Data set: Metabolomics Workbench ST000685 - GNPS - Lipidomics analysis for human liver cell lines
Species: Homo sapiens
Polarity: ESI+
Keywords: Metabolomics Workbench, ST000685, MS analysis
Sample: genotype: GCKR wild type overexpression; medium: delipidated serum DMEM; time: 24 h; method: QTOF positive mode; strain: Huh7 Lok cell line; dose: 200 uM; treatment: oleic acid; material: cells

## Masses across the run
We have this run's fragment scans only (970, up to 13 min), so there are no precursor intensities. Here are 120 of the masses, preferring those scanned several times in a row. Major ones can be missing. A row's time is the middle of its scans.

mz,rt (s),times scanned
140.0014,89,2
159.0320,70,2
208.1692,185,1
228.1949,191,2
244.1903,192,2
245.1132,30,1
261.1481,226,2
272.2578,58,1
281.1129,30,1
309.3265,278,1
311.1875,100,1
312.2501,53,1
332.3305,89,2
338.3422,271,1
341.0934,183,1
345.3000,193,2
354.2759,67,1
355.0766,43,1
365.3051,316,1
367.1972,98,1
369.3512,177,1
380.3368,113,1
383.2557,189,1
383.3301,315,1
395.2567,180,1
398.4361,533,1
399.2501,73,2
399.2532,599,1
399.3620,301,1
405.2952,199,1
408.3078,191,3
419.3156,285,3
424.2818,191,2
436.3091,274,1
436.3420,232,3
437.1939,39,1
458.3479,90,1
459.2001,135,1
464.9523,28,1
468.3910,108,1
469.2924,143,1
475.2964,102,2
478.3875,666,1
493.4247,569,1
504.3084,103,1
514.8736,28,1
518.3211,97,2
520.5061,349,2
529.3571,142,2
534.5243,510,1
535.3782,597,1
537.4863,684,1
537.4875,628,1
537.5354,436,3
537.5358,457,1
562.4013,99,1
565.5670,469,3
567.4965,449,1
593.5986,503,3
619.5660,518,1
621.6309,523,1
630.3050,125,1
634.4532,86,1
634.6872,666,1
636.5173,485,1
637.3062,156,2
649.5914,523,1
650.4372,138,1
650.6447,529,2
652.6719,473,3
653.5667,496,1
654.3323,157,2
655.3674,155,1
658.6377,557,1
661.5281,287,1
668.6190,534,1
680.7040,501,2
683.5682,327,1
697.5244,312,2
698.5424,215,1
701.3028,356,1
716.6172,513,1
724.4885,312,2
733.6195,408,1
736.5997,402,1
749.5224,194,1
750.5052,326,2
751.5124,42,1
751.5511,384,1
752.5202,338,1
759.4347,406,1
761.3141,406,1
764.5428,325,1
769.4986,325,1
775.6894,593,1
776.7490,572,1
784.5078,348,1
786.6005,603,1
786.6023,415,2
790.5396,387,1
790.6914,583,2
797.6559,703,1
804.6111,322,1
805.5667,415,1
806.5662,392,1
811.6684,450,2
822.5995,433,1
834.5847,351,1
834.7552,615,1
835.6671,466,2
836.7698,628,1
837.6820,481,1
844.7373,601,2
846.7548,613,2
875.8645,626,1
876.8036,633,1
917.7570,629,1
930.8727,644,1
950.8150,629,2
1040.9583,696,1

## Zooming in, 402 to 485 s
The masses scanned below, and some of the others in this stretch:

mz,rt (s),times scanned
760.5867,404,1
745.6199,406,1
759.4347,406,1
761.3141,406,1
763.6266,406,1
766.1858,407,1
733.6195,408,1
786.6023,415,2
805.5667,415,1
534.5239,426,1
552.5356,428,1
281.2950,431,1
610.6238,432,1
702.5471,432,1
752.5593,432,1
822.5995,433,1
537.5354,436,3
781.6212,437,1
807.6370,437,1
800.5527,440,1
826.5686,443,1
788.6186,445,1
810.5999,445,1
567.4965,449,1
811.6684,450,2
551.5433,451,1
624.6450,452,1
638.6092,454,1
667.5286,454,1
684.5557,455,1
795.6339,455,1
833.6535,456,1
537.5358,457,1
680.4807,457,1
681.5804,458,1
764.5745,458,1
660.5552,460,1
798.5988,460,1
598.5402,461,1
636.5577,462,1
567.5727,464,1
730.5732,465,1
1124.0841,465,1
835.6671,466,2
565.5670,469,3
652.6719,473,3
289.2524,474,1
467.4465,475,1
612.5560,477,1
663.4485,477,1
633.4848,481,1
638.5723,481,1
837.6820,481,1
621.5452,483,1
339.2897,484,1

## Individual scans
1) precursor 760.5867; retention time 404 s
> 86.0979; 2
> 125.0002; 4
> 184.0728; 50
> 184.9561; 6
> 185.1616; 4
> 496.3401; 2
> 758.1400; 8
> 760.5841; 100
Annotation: Fragments are those of a phosphatidylcholine. Mass fits PC 34:1, C42H82NO8P, as [M+H]+.
Annotated peaks: 125.0002: C2H6O4P+; 184.0728: C5H15NO4P+; 496.3401: C24H51NO7P+

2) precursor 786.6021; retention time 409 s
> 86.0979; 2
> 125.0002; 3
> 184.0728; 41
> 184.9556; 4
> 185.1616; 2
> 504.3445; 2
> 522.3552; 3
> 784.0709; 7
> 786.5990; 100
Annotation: phosphatidylcholine; PC 36:2; C44H84NO8P; [M+H]+.
Annotated peaks: 125.0002: C2H6O4P+; 184.0728: C5H15NO4P+; 504.3445: C26H51NO6P+; 522.3552: C26H53NO7P+; 786.5990: C44H85NO8P+ precursor

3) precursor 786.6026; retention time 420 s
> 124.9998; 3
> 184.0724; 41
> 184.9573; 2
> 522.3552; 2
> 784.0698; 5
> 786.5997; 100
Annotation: Fragments are those of a phosphatidylcholine. Mass fits PC 36:2, C44H84NO8P, as [M+H]+.
Annotated peaks: 124.9998: C2H6O4P+; 184.0724: C5H15NO4P+; 522.3552: C26H53NO7P+; 786.5997: C44H85NO8P+ precursor

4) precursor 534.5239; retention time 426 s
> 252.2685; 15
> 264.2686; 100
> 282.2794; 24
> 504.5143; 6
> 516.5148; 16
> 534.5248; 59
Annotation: Ion formula C35H68NO2+; adduct and structure open. Confidence 1.00. Class: Sphingolipids.
Annotated peaks: 252.2685: C17H34N+; 264.2686: C18H34N+; 282.2794: C18H36NO+; 504.5143: C34H66NO+ (loss of CH2O); 516.5148: C35H66NO+ (loss of H2O); 534.5248: C35H68NO2+ precursor

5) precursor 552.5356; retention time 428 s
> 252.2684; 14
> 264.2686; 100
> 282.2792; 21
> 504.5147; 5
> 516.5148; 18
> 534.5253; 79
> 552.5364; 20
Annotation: ceramide; Cer 18:1;O2/17:0; C35H69NO3; [M+H]+.
Annotated peaks: 252.2684: C17H34N+; 264.2686: C18H34N+; 282.2792: C18H36NO+; 504.5147: C34H66NO+ (loss of CH4O2); 516.5148: C35H66NO+ (loss of 2 H2O); 534.5253: C35H68NO2+ (loss of H2O); 552.5364: C35H70NO3+ precursor

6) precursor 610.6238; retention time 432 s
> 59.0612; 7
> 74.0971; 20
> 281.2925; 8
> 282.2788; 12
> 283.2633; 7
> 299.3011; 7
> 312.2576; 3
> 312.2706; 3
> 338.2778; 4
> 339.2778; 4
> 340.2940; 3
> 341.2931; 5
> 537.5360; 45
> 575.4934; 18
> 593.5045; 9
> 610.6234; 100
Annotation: Small ions: 74.0971 C4H12N+, 59.0612 C2H7N2+. No formula scored well. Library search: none.

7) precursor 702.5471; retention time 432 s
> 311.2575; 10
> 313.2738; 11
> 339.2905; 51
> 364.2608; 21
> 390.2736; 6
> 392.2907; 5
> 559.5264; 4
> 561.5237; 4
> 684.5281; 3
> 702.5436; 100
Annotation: Ion C39H77NO7P+, likely [M+H]+ of C39H76NO7P; structure open. Confidence 0.99.
Annotated peaks: 311.2575: C19H35O3+; 313.2738: C19H37O3+; 339.2905: C21H39O3+; 392.2907: C20H43NO4P+; 561.5237: C37H69O3+; 684.5281: C39H75NO6P+ (loss of H2O); 702.5436: C39H77NO7P+ precursor

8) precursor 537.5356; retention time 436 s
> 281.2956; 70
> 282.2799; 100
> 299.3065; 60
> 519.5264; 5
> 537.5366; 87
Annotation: Ion C34H69N2O2+, likely [M+H]+ of C34H68N2O2; structure open. Confidence 0.98. Class: Fatty Acyls.
Possible structures for C34H68N2O2 [M+H]+ (probability): 62% N-[2-(hexadecanoylamino)ethyl]hexadecanamide, CCCCCCCCCCCCCCCC(=O)NCCNC(=O)CCCCCCCCCCCCCCC; 4% 2-hexyl-N-[2-(2-hexyldecanoylamino)ethyl]decanamide, CCCCCCCCC(CCCCCC)C(=O)NCCNC(=O)C(CCCCCC)CCCCCCCC; 34% something else
Annotated peaks: 281.2956: C18H37N2+; 282.2799: C18H36NO+; 299.3065: C18H39N2O+; 519.5264: C34H67N2O+ (loss of H2O); 537.5366: C34H69N2O2+ precursor

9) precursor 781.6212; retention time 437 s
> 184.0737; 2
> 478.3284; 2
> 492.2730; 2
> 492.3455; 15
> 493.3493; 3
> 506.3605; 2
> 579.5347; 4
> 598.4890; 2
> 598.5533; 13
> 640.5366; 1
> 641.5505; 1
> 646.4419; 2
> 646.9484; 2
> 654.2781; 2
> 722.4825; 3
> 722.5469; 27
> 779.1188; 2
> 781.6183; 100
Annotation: Ion C43H87N2NaO6P+, likely [M+Na]+ of C43H87N2O6P; structure open. Confidence 0.86. Class: Sphingolipids.
Annotated peaks: 492.3455: C25H51NO6P+; 640.5366: C36H76NNaO4P+; 722.5469: C40H78NNaO6P+ (loss of C3H9N); 781.6183: C43H87N2NaO6P+ precursor

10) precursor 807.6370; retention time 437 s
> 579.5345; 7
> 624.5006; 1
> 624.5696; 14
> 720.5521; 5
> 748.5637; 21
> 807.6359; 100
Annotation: [M+Na]+ of SM 40:2;O2, C45H89N2O6P. Confidence 0.95.
Annotated peaks: 748.5637: C42H80NNaO6P+ (loss of C3H9N); 807.6359: C45H89N2NaO6P+ precursor

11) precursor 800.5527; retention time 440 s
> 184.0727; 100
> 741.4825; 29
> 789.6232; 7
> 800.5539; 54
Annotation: Best ion formula, uncertain: C45H80NNaO7P+. This ion alone may not settle the call. Confidence 0.60.
Annotated peaks: 741.4825: C42H71NaO7P+ (loss of C3H9N); 800.5539: C45H80NNaO7P+ precursor

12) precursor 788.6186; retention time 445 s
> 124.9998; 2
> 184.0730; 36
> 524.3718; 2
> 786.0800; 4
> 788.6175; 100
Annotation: Level 3: PC 36:1 | C44H86NO8P | [M+H]+.
Annotated peaks: 124.9998: C2H6O4P+; 184.0730: C5H15NO4P+; 524.3718: C26H55NO7P+; 788.6175: C44H87NO8P+ precursor

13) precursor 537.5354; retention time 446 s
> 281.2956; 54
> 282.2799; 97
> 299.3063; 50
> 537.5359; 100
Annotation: Ion C34H69N2O2+, likely [M+H]+ of C34H68N2O2; structure open. Confidence 0.99. Class: Fatty Acyls.
Possible structures for C34H68N2O2 [M+H]+ (probability): 62% N-[2-(hexadecanoylamino)ethyl]hexadecanamide, CCCCCCCCCCCCCCCC(=O)NCCNC(=O)CCCCCCCCCCCCCCC; 4% 2-hexyl-N-[2-(2-hexyldecanoylamino)ethyl]decanamide, CCCCCCCCC(CCCCCC)C(=O)NCCNC(=O)C(CCCCCC)CCCCCCCC; 34% something else
Annotated peaks: 281.2956: C18H37N2+; 282.2799: C18H36NO+; 299.3063: C18H39N2O+; 537.5359: C34H69N2O2+ precursor

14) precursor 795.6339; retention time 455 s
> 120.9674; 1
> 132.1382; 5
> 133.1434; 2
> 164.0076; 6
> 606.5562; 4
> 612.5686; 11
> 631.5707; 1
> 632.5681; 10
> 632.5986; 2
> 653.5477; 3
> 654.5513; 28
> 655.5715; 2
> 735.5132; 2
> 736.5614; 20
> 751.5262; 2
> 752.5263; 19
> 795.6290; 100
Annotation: Ion formula C44H89N2NaO6P+; adduct and structure open. This scan alone may not settle the call.

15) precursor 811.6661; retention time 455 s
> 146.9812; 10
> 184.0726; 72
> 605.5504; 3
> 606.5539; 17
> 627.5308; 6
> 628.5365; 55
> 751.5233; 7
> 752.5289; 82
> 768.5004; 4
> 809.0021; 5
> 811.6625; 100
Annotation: Ion formula C47H92N2O6P+; adduct and structure open.

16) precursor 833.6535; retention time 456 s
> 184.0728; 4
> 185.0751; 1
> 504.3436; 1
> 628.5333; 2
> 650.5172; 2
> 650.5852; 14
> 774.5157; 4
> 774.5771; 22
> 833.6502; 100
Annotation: [M+Na]+ of SM 42:3;O2, C47H91N2O6P. Confidence 0.92.
Annotated peaks: 774.5771: C44H82NNaO6P+ (loss of C3H9N); 833.6502: C47H91N2NaO6P+ precursor

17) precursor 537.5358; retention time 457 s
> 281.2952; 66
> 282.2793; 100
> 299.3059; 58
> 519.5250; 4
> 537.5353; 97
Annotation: Ion formula C34H69N2O2+; adduct and structure open. Confidence 1.00. Class: Fatty Acyls.
Annotated peaks: 281.2952: C18H37N2+; 282.2793: C18H36NO+; 299.3059: C18H39N2O+; 519.5250: C34H67N2O+ (loss of H2O); 537.5353: C34H69N2O2+ precursor

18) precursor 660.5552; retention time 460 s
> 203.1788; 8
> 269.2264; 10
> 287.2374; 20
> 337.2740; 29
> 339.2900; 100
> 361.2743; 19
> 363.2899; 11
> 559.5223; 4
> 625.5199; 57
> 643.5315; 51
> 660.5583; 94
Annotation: diacylglycerol; DG 38:5; C41H70O5; [M+NH4]+.
Annotated peaks: 203.1788: C15H23+; 269.2264: C20H29+; 287.2374: C20H31O+; 337.2740: C21H37O3+; 339.2900: C21H39O3+; 361.2743: C23H37O3+; 363.2899: C23H39O3+; 625.5199: C41H69O4+ (loss of H2O + NH3); 643.5315: C41H71O5+ (loss of NH3); 660.5583: C41H74NO5+ precursor

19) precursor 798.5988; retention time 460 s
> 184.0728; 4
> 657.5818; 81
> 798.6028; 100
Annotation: Level 3: PE 40:3 | C45H84NO8P | [M+H]+.
Annotated peaks: 657.5818: C43H77O4+; 798.6028: C45H85NO8P+ precursor

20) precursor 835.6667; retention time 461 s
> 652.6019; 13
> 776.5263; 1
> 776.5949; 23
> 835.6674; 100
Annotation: [M+Na]+ of SM 42:2;O2, C47H93N2O6P. Confidence 0.94.
Annotated peaks: 776.5949: C44H84NNaO6P+ (loss of C3H9N); 835.6674: C47H93N2NaO6P+ precursor

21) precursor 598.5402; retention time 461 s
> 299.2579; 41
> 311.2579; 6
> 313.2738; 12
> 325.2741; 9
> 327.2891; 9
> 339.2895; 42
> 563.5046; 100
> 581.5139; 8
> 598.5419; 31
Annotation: The fragments point to diacylglycerol: DG 15:0_18:1, C36H68O5, [M+NH4]+. Double-bond positions are not determined.
Annotated peaks: 299.2579: C18H35O3+; 311.2579: C19H35O3+; 313.2738: C19H37O3+; 325.2741: C20H37O3+; 327.2891: C20H39O3+; 339.2895: C21H39O3+; 563.5046: C36H67O4+ (loss of H2O + NH3); 581.5139: C36H69O5+ (loss of NH3); 598.5419: C36H72NO5+ precursor

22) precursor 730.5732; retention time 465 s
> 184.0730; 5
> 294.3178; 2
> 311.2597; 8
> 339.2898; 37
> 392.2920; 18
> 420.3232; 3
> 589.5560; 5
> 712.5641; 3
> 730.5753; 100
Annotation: Ion formula C41H81NO7P+; adduct and structure open. Confidence 1.00. Class: Glycerophospholipids.
Annotated peaks: 184.0730: C5H15NO4P+; 311.2597: C22H33N+•; 339.2898: C21H39O3+; 420.3232: C22H47NO4P+; 589.5560: C39H73O3+; 712.5641: C41H79NO6P+ (loss of H2O); 730.5753: C41H81NO7P+ precursor

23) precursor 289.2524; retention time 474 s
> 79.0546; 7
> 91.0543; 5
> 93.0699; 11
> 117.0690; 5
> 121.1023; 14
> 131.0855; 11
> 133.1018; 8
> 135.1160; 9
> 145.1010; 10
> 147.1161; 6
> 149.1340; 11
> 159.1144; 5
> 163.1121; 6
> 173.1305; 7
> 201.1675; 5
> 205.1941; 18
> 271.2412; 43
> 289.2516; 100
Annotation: A weak lead: FA 20:3, C20H34O2, [M+H-H2O]+. Confidence 0.53.
Annotated peaks: 79.0546: C6H7+; 91.0543: C7H7+; 93.0699: C7H9+; 117.0690: C9H9+; 131.0855: C10H11+; 133.1018: C10H13+; 135.1160: C10H15+; 145.1010: C11H13+; 147.1161: C11H15+; 163.1121: C11H15O+; 205.1941: C15H25+ (loss of C5H8O); 271.2412: C20H31+ (loss of H2O); 289.2516: C20H33O+ precursor

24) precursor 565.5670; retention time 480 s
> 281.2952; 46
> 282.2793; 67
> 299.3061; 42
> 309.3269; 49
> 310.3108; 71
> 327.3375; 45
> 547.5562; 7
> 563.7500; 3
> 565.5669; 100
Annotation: Ion formula C36H73N2O2+; adduct and structure open. Confidence 1.00. Class: Fatty Acyls.
Annotated peaks: 281.2952: C18H37N2+; 282.2793: C18H36NO+; 299.3061: C18H39N2O+; 309.3269: C20H41N2+; 310.3108: C20H40NO+; 327.3375: C20H43N2O+; 547.5562: C36H71N2O+ (loss of H2O); 565.5669: C36H73N2O2+ precursor

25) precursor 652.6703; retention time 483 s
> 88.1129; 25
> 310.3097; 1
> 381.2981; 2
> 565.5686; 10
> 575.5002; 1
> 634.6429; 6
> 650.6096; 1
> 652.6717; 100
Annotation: Small ions: 88.1129 C5H14N+. Formula candidates: C41H86N3O2+, score 0.12. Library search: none.

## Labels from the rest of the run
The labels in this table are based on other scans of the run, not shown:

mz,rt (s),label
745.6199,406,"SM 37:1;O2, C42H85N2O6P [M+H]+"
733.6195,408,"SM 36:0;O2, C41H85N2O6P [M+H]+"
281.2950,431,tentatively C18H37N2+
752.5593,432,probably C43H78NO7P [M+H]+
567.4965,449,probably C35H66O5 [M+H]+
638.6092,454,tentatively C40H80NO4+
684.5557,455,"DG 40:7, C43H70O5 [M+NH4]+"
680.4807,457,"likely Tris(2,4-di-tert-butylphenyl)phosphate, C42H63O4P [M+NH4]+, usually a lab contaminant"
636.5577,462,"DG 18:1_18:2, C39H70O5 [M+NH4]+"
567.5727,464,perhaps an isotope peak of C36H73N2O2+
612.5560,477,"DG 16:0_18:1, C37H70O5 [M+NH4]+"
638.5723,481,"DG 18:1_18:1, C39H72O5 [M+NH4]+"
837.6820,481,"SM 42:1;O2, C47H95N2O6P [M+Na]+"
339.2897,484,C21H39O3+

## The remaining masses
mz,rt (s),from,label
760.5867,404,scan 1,"PC 34:1, C42H82NO8P [M+H]+"
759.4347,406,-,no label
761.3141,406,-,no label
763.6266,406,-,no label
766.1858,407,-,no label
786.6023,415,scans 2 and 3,"PC 36:2, C44H84NO8P [M+H]+"
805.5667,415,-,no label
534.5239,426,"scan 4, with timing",probably [M+H-H2O]+ of the molecule that gives 552.5356 (Cer 18:1;O2/17:0)
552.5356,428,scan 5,"Cer 18:1;O2/17:0, C35H69NO3 [M+H]+"
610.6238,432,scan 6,no label
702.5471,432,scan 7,probably C39H76NO7P [M+H]+
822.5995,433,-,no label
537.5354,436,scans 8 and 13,probably C34H68N2O2 [M+H]+
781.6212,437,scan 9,probably C43H87N2O6P [M+Na]+
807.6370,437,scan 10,"SM 40:2;O2, C45H89N2O6P [M+Na]+"
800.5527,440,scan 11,tentatively C45H80NNaO7P+
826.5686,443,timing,probably [M+K]+ of the molecule that gives 788.6186 (PC 36:1)
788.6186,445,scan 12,"PC 36:1, C44H86NO8P [M+H]+"
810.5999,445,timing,probably [M+Na]+ of the molecule that gives 788.6186 (PC 36:1)
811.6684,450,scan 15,probably C47H92N2O6P+
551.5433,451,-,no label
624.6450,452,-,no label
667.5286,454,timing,probably [M+H]+ of the molecule that gives 684.5557 (DG 40:7)
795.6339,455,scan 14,probably C44H89N2NaO6P+
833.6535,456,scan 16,"SM 42:3;O2, C47H91N2O6P [M+Na]+"
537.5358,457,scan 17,C34H69N2O2+
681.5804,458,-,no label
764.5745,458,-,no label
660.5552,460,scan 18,"DG 38:5, C41H70O5 [M+NH4]+"
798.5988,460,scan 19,"PE 40:3, C45H84NO8P [M+H]+"
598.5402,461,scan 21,"DG 15:0_18:1, C36H68O5 [M+NH4]+"
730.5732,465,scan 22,C41H81NO7P+
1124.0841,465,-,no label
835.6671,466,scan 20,"SM 42:2;O2, C47H93N2O6P [M+Na]+"
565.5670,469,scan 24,C36H73N2O2+
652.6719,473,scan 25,no label
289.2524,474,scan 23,"tentatively FA 20:3, C20H34O2 [M+H-H2O]+"
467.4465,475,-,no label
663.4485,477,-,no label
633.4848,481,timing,probably [M+K]+ of the molecule that gives 612.5560 (DG 16:0_18:1)
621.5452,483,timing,probably [M+H]+ of the molecule that gives 638.5723 (DG 18:1_18:1)

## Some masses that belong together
- At 428 s, 2 masses probably come from one molecule, Cer 18:1;O2/17:0 (C35H69NO3): 552.5356 [M+H]+ and 534.5239 [M+H-H2O]+.
- At 445 s, 3 masses probably come from one molecule, PC 36:1 (C44H86NO8P): 788.6186 [M+H]+, 810.5999 [M+Na]+ and 826.5686 [M+K]+.
- At 455 s, 2 masses probably come from one molecule, DG 40:7 (C43H70O5): 684.5557 [M+NH4]+ and 667.5286 [M+H]+.
- At 477 s, 2 masses probably come from one molecule, DG 16:0_18:1 (C37H70O5): 612.5560 [M+NH4]+ and 633.4848 [M+K]+.
- At 481 s, 2 masses probably come from one molecule, DG 18:1_18:1 (C39H72O5): 638.5723 [M+NH4]+ and 621.5452 [M+H]+.